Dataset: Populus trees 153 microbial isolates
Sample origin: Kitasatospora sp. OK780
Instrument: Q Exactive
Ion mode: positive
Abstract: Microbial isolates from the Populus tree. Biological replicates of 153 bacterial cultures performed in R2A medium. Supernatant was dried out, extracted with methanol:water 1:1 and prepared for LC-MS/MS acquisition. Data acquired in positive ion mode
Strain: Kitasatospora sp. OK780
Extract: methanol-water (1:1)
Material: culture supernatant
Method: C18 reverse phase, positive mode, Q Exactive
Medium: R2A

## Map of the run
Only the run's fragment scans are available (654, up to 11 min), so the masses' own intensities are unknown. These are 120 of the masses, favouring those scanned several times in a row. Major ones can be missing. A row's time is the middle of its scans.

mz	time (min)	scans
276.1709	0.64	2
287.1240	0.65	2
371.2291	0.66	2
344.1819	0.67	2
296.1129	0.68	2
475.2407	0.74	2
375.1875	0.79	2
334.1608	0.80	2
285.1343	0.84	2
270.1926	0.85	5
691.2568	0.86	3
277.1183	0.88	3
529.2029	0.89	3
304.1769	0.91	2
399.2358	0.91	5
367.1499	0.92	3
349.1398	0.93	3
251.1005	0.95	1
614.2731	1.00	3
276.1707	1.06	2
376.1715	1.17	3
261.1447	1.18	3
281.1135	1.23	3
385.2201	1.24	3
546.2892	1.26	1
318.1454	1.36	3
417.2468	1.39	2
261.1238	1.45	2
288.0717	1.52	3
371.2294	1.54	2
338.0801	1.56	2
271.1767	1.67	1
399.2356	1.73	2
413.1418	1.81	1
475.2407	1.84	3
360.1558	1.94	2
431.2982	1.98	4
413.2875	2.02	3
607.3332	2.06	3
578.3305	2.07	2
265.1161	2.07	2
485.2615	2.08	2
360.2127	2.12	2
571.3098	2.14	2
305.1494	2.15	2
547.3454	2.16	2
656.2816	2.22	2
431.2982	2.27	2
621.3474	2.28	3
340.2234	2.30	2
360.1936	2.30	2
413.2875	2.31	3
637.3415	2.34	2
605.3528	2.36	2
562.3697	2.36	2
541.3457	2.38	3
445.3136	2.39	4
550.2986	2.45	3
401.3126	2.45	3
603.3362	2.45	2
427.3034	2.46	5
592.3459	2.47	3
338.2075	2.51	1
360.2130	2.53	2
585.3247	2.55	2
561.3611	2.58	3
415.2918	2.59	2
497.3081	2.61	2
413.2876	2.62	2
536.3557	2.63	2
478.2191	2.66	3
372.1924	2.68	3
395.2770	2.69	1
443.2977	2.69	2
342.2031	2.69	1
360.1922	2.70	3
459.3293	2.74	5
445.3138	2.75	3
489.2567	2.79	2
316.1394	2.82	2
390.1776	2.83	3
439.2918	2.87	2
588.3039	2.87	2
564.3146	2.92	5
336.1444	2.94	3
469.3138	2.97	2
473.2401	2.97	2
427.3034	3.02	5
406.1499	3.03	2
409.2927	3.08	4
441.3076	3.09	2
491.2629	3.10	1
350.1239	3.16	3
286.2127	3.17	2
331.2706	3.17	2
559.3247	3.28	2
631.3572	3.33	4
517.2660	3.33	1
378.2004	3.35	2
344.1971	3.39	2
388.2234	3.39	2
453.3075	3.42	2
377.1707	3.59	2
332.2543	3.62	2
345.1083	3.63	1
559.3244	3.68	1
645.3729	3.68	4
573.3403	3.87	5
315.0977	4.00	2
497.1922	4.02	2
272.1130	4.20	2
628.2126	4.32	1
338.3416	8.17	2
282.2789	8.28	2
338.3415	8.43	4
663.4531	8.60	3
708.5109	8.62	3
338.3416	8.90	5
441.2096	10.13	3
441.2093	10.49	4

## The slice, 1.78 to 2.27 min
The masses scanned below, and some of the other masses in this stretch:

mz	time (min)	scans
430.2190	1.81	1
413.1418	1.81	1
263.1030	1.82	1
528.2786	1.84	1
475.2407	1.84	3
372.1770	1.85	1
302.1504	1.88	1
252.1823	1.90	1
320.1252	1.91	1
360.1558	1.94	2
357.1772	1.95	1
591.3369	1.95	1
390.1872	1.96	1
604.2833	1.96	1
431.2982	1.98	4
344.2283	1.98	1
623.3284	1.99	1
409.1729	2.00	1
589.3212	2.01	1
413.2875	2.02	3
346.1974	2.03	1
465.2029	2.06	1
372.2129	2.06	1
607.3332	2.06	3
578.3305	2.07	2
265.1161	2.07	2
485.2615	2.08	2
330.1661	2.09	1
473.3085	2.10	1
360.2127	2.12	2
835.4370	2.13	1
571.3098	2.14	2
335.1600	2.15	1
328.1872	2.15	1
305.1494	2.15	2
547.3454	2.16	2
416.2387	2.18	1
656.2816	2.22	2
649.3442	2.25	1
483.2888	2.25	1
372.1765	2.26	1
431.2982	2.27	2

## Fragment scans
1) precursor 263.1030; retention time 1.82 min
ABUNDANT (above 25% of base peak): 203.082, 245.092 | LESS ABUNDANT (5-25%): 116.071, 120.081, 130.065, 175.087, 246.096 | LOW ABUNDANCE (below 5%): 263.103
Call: Tentatively O=C(O)CC1NC(=O)C(Cc2ccccc2)NC1=O or a related isomer (C13H14N2O4, [M+H]+).
Assigned peaks: 116.071: C5H10NO2+ | 130.065: C9H8N+ | 175.087: C10H11N2O+ (loss of C3H4O3) | 203.082: C11H11N2O2+ (loss of C2H4O2) | 245.092: C13H13N2O3+ (loss of H2O) | 263.103: C13H15N2O4+ (precursor)

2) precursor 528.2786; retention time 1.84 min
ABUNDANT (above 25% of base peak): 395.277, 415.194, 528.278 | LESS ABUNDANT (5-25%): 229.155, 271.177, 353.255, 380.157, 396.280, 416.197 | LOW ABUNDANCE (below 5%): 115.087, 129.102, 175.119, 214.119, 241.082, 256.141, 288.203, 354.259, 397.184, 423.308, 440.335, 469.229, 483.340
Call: Ion formula probably C22H38N7O8+. This scan alone may not settle the call.
Assigned peaks: 115.087: C5H11N2O+ | 175.119: C6H15N4O2+ | 214.119: C9H16N3O3+ | 229.155: C11H21N2O3+ | 241.082: C10H13N2O5+ | 256.141: C10H18N5O3+ | 271.177: C12H23N4O3+ | 288.203: C12H26N5O3+ | 380.157: C16H22N5O6+ | 395.277: C19H35N6O3+ | 397.184: C16H25N6O6+ | 415.194: C16H27N6O7+ | 528.278: C22H38N7O8+ (precursor)

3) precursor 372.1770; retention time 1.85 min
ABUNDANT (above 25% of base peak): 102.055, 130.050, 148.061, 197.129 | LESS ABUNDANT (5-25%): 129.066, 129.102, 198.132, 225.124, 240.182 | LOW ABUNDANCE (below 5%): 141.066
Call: C16H26N3O7+; most likely C16H25N3O7 as [M+H]+. No structure assigned.
Assigned peaks: 102.055: C4H8NO2+ | 129.066: C5H9N2O2+ | 130.050: C5H8NO3+ | 141.066: C6H9N2O2+ | 148.061: C5H10NO4+ | 197.129: C10H17N2O2+ | 225.124: C11H17N2O3+
Ranked candidates for C16H25N3O7 [M+H]+: CC(C)CC(NC(=O)C1CCC(=O)N1)C(=O)NC(CCC(=O)O)C(=O)O (in silico) 0.11 | CCC(C)C(NC(=O)C1CCC(=O)N1)C(=O)NC(CCC(=O)O)C(=O)O (in silico) 0.03 | something else 0.86

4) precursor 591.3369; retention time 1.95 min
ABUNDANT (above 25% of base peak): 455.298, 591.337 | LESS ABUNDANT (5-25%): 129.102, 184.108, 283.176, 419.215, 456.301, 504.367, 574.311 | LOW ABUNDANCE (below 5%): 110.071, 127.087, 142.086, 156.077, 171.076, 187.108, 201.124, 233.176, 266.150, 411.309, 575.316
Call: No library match. Tentative formulas, best first: C34H47N4O3S+ 0.26; C30H47N4O8+ 0.19; C28H48N4NaO8+ 0.15. Neutral losses: NH3 to 574.311. By mass alone: 171.076 C7H11N2O3+, 110.071 C5H8N3+.

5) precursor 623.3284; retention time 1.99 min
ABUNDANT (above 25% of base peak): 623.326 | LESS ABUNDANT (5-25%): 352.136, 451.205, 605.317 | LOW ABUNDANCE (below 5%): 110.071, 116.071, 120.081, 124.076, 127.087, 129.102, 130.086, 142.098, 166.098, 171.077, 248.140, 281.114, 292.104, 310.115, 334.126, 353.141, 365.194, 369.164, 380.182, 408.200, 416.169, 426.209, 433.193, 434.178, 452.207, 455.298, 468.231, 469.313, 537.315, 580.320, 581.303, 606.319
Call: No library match. No confident formula. Neutral losses: H2O to 605.317. By mass alone: 171.077 C7H11N2O3+, 166.098 C8H12N3O+, 142.098 C6H12N3O+, 130.086 C6H12NO2+, 127.087 C6H11N2O+, 124.076 C7H10NO+, 116.071 C5H10NO2+, 110.071 C5H8N3+.

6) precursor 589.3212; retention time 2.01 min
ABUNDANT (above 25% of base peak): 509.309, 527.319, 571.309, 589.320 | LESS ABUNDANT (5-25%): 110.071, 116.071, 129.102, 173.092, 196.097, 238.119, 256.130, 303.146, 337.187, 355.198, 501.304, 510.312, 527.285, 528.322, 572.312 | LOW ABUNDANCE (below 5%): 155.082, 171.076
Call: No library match. Tentative formulas, best first: C25H45N6O10+ 0.28. By mass alone: 173.092 C7H13N2O3+, 116.071 C5H10NO2+, 110.071 C5H8N3+. Commonly read as 110.071 (histidine immonium), though other structures fit.

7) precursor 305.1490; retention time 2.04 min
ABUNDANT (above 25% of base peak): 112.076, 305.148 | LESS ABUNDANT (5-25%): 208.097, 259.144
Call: C16H21N2O4+; most likely C16H20N2O4 as [M+H]+. No structure assigned.
Assigned peaks: 112.076: C6H10NO+ | 208.097: C11H14NO3+ (loss of C5H7NO) | 259.144: C15H19N2O2+ (loss of CH2O2) | 305.148: C16H21N2O4+ (precursor)
Ranked candidates for C16H20N2O4 [M+H]+: CC(=O)N1CCCC1C(=O)NC(Cc1ccccc1)C(=O)O 0.23 | CC(=O)NC(Cc1ccccc1)C(=O)N1CCCC1C(=O)O 0.04 | something else 0.73

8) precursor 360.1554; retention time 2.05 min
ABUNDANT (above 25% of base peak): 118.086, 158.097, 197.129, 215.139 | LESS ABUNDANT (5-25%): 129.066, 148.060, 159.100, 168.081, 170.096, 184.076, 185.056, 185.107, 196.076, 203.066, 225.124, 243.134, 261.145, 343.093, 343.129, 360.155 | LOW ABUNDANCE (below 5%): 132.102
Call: C18H22N3O5+; most likely C18H21N3O5 as [M+H]+. No structure assigned.
Assigned peaks: 118.086: C5H12NO2+ | 129.066: C5H9N2O2+ | 132.102: C6H14NO2+ | 148.060: C5H10NO4+ | 158.097: C11H12N+ | 168.081: C12H10N+ | 170.096: C12H12N+ | 184.076: C12H10NO+ | 185.056: C7H9N2O4+ | 185.107: C12H13N2+ | 196.076: C13H10NO+ | 197.129: C10H17N2O2+ | 203.066: C7H11N2O5+ | 225.124: C11H17N2O3+ | 343.129: C18H19N2O5+ (loss of NH3) | 360.155: C18H22N3O5+ (precursor)
Ranked candidates for C18H21N3O5 [M+H]+: CC1NC(C(=O)NC(CCC(=O)O)C(=O)O)Cc2c1[nH]c1ccccc21 (in silico) 0.17 | something else 0.83

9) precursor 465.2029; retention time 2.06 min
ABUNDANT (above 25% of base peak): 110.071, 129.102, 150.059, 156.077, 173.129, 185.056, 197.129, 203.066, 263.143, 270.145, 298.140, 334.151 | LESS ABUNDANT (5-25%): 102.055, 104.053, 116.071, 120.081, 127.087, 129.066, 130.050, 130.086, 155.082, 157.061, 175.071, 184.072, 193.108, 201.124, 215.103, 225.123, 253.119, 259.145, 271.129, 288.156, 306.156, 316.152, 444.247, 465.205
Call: C18H33N4O8S+; most likely C18H32N4O8S as [M+H]+. No structure assigned.
Assigned peaks: 102.055: C4H8NO2+ | 104.053: C4H10NS+ | 110.071: C5H8N3+ | 116.071: C5H10NO2+ | 127.087: C6H11N2O+ | 129.066: C5H9N2O2+ | 130.050: C5H8NO3+ | 130.086: C6H12NO2+ | 150.059: C5H12NO2S+ | 155.082: C7H11N2O2+ | 156.077: C6H10N3O2+ | 157.061: C6H9N2O3+ | 173.129: C8H17N2O2+ | 175.071: C6H11N2O4+ | 185.056: C7H9N2O4+ | 193.108: C9H13N4O+ | 197.129: C10H17N2O2+ | 201.124: C9H17N2O3+ | 203.066: C7H11N2O5+ | 215.103: C9H15N2O4+ | 225.123: C11H17N2O3+ | 253.119: C12H17N2O4+ | 259.145: C15H19N2O2+ | 263.143: C11H23N2O3S+ | 270.145: C12H20N3O4+ | 271.129: C12H19N2O5+ | 288.156: C12H22N3O5+ | 298.140: C13H20N3O5+ | 306.156: C13H24NO7+ | 316.152: C13H22N3O6+ | 334.151: C14H24NO8+ | 465.205: C18H33N4O8S+ (precursor)

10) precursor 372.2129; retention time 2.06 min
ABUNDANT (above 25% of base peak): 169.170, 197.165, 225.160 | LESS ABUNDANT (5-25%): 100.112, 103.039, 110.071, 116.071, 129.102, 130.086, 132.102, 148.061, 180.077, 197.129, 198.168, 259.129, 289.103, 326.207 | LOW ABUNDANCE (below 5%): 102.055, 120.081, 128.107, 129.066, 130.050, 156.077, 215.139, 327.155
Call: C17H30N3O6+; most likely C17H29N3O6 as [M+H]+. No structure assigned.
Assigned peaks: 100.112: C6H14N+ | 102.055: C4H8NO2+ | 103.039: C4H7O3+ | 110.071: C5H8N3+ | 116.071: C5H10NO2+ | 128.107: C7H14NO+ | 129.066: C5H9N2O2+ | 130.050: C5H8NO3+ | 130.086: C6H12NO2+ | 132.102: C6H14NO2+ | 148.061: C5H10NO4+ | 156.077: C6H10N3O2+ | 169.170: C10H21N2+ | 180.077: C8H10N3O2+ | 197.129: C10H17N2O2+ | 197.165: C11H21N2O+ | 215.139: C10H19N2O3+ | 225.160: C12H21N2O2+ | 259.129: C11H19N2O5+ | 326.207: C16H28N3O4+ (loss of CH2O2) | 327.155: C15H23N2O6+ (loss of C2H7N)

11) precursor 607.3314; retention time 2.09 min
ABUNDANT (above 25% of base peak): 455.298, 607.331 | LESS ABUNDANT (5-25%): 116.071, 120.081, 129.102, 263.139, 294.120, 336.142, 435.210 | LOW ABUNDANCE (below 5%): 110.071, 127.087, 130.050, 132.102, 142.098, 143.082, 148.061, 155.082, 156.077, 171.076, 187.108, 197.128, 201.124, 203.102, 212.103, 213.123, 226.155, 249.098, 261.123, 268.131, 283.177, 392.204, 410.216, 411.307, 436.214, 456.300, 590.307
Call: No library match. Tentative formulas, best first: C34H47N4O4S+ 0.39; C28H48N4NaO9+ 0.21. By mass alone: 171.076 C7H11N2O3+, 156.077 C6H10N3O2+, 155.082 C7H11N2O2+, 148.061 C5H10NO4+, 143.082 C6H11N2O2+, 142.098 C6H12N3O+, 132.102 C6H14NO2+, 130.050 C5H8NO3+, 127.087 C6H11N2O+, 116.071 C5H10NO2+, 110.071 C5H8N3+.

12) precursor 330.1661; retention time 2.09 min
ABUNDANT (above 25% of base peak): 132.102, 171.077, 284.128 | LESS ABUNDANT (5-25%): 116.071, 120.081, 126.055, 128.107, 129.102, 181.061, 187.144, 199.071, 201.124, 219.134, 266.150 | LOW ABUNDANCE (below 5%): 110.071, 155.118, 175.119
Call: Ion formula C14H24N3O6+; adduct and structure open.
Assigned peaks: 110.071: C5H8N3+ | 116.071: C5H10NO2+ | 126.055: C6H8NO2+ | 128.107: C7H14NO+ | 132.102: C6H14NO2+ | 155.118: C8H15N2O+ | 171.077: C7H11N2O3+ | 181.061: C8H9N2O3+ | 187.144: C9H19N2O2+ | 199.071: C8H11N2O4+ | 201.124: C9H17N2O3+ | 219.134: C9H19N2O4+ | 266.150: C13H20N3O3+ (loss of CH2O2 + H2O)

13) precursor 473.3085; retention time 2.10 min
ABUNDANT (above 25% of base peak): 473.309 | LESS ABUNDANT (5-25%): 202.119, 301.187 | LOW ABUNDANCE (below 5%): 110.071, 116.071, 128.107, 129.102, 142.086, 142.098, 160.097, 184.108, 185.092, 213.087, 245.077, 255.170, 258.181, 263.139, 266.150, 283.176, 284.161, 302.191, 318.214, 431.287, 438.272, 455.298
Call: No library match. Tentative formulas, best first: C21H41N6O6+ 0.27. Neutral losses: H2O to 455.298. By mass alone: 160.097 C7H14NO3+, 142.098 C6H12N3O+, 142.086 C7H12NO2+, 128.107 C7H14NO+, 116.071 C5H10NO2+, 110.071 C5H8N3+.

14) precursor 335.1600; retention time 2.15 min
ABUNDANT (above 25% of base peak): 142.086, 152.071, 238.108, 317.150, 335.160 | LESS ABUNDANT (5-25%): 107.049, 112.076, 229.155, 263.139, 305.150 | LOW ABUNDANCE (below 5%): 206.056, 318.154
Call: C17H23N2O5+; most likely C17H22N2O5 as [M+H]+. No structure assigned. Class: Carboxylic acids and derivatives.
Assigned peaks: 107.049: C7H7O+ | 112.076: C6H10NO+ | 142.086: C7H12NO2+ | 152.071: C8H10NO2+ | 238.108: C12H16NO4+ (loss of C5H7NO) | 263.139: C14H19N2O3+ (loss of C3H4O2) | 305.150: C16H21N2O4+ (loss of CH2O) | 317.150: C17H21N2O4+ (loss of H2O) | 335.160: C17H23N2O5+ (precursor)

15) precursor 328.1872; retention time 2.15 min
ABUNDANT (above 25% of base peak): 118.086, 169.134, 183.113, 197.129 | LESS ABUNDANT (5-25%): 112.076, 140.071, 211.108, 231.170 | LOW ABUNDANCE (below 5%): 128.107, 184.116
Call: C15H26N3O5+; most likely C15H25N3O5 as [M+H]+. No structure assigned.
Assigned peaks: 112.076: C6H10NO+ | 118.086: C5H12NO2+ | 128.107: C7H14NO+ | 140.071: C7H10NO2+ | 169.134: C9H17N2O+ | 183.113: C9H15N2O2+ | 197.129: C10H17N2O2+ | 211.108: C10H15N2O3+ | 231.170: C11H23N2O3+ (loss of C4H3NO2)

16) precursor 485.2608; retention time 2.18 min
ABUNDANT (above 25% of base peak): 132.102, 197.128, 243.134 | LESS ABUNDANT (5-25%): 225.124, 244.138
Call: Ion formula probably C22H37N4O8+.
Assigned peaks: 132.102: C6H14NO2+ | 197.128: C10H17N2O2+ | 225.124: C11H17N2O3+ | 243.134: C11H19N2O4+

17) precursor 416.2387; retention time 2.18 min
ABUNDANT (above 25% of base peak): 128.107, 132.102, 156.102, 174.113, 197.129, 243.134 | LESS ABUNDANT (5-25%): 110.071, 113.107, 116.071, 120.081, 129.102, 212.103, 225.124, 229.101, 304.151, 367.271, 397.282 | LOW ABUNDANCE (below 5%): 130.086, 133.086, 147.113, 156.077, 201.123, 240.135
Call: C19H34N3O7+; most likely C19H33N3O7 as [M+H]+. No structure assigned.
Assigned peaks: 110.071: C5H8N3+ | 113.107: C6H13N2+ | 116.071: C5H10NO2+ | 128.107: C7H14NO+ | 130.086: C6H12NO2+ | 132.102: C6H14NO2+ | 133.086: C6H13O3+ | 147.113: C6H15N2O2+ | 156.077: C6H10N3O2+ | 156.102: C8H14NO2+ | 174.113: C8H16NO3+ | 197.129: C10H17N2O2+ | 201.123: C9H17N2O3+ | 212.103: C9H14N3O3+ | 225.124: C11H17N2O3+ | 240.135: C11H18N3O3+ | 243.134: C11H19N2O4+ | 304.151: C12H22N3O6+

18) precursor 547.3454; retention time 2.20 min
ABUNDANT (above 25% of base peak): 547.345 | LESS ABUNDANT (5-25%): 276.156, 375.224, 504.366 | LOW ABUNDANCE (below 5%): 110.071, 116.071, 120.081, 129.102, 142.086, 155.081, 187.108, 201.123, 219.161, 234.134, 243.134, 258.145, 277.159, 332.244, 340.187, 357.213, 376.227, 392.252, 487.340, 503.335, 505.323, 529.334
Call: C24H47N6O8+; most likely C24H46N6O8 as [M+H]+. No structure assigned. This scan alone may not settle the call.
Assigned peaks: 110.071: C5H8N3+ | 116.071: C5H10NO2+ | 142.086: C7H12NO2+ | 155.081: C7H11N2O2+ | 187.108: C8H15N2O3+ | 201.123: C9H17N2O3+ | 219.161: C12H19N4+ | 234.134: C10H20NO5+ | 243.134: C11H19N2O4+ | 258.145: C11H20N3O4+ | 276.156: C11H22N3O5+ | 332.244: C17H34NO5+ | 340.187: C16H26N3O5+ | 357.213: C16H29N4O5+ | 375.224: C16H31N4O6+ | 392.252: C16H34N5O6+ | 505.323: C23H45N4O8+ (loss of CH2N2) | 529.334: C24H45N6O7+ (loss of H2O) | 547.345: C24H47N6O8+ (precursor)
Ranked candidates for C24H46N6O8 [M+H]+: CC(=O)N(O)CCCCN=C(O)CCC(=O)N(O)CCCCCN=C(O)CCC(=O)N(O)CCCCCN 0.06 | NCCCCCN(O)C(=O)CCC(=O)NCCCCCN(O)C(=O)CCC(=O)NCCCCCN(O)C=O 0.05 | something else 0.89

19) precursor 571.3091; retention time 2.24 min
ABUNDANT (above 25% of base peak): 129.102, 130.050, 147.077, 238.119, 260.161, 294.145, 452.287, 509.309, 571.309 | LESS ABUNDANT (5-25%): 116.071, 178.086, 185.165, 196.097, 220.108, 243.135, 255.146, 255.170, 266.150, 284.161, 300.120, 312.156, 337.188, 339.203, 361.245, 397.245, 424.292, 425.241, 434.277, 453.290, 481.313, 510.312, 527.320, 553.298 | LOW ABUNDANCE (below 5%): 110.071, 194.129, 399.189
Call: Ion formula probably C25H43N6O9+.
Assigned peaks: 110.071: C5H8N3+ | 116.071: C5H10NO2+ | 130.050: C5H8NO3+ | 147.077: C5H11N2O3+ | 178.086: C10H12NO2+ | 185.165: C10H21N2O+ | 194.129: C10H16N3O+ | 196.097: C10H14NO3+ | 220.108: C11H14N3O2+ | 238.119: C11H16N3O3+ | 255.146: C11H19N4O3+ | 255.170: C13H23N2O3+ | 260.161: C11H22N3O4+ | 266.150: C13H20N3O3+ | 284.161: C13H22N3O4+ | 294.145: C14H20N3O4+ | 300.120: C12H18N3O6+ | 312.156: C14H22N3O5+ | 337.188: C16H25N4O4+ | 361.245: C16H33N4O5+ | 425.241: C20H33N4O6+ | 434.277: C22H36N5O4+ | 481.313: C23H41N6O5+ (loss of C2H2O4) | 509.309: C24H41N6O6+ (loss of CH2O3) | 527.320: C24H43N6O7+ (loss of CO2) | 553.298: C25H41N6O8+ (loss of H2O) | 571.309: C25H43N6O9+ (precursor)

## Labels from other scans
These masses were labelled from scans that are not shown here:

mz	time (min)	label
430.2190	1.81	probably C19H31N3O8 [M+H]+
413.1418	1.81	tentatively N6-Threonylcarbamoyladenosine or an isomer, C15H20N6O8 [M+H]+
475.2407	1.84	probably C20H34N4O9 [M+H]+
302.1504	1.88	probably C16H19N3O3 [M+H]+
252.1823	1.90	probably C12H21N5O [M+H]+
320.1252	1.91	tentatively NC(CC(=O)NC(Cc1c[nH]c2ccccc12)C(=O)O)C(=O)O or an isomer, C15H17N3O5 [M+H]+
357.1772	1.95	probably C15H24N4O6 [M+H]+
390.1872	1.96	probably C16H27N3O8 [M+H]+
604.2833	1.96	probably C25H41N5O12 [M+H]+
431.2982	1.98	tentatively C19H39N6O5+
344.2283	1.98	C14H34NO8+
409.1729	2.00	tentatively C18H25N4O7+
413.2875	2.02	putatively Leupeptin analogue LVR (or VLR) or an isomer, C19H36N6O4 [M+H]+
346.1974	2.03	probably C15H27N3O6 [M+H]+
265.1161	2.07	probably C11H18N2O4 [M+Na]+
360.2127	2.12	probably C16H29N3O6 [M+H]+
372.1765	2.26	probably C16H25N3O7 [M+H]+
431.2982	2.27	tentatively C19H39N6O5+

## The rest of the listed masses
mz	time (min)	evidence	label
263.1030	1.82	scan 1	tentatively O=C(O)CC1NC(=O)C(Cc2ccccc2)NC1=O or an isomer, C13H14N2O4 [M+H]+
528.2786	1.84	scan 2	tentatively C22H38N7O8+
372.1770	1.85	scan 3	probably C16H25N3O7 [M+H]+
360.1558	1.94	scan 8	probably C18H21N3O5 [M+H]+
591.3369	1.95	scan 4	no label
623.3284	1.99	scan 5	no label
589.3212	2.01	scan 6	no label
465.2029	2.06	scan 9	probably C18H32N4O8S [M+H]+
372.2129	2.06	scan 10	probably C17H29N3O6 [M+H]+
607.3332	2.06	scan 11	no label
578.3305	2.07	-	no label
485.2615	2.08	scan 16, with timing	probably [2M+H]+ of the molecule that gives 265.1161 (C11H18N2O4)
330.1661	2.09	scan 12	C14H24N3O6+
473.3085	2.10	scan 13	no label
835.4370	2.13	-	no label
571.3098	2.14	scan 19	tentatively C25H43N6O9+
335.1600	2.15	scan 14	probably C17H22N2O5 [M+H]+
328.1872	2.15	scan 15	probably C15H25N3O5 [M+H]+
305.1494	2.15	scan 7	probably C16H20N2O4 [M+H]+
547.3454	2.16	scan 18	probably C24H46N6O8 [M+H]+
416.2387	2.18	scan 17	probably C19H33N3O7 [M+H]+
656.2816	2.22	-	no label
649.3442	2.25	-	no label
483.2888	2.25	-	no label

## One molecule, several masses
- At 2.07 min, 2 masses probably come from one molecule, C11H18N2O4: 265.1161 [M+Na]+ and 485.2615 [2M+H]+.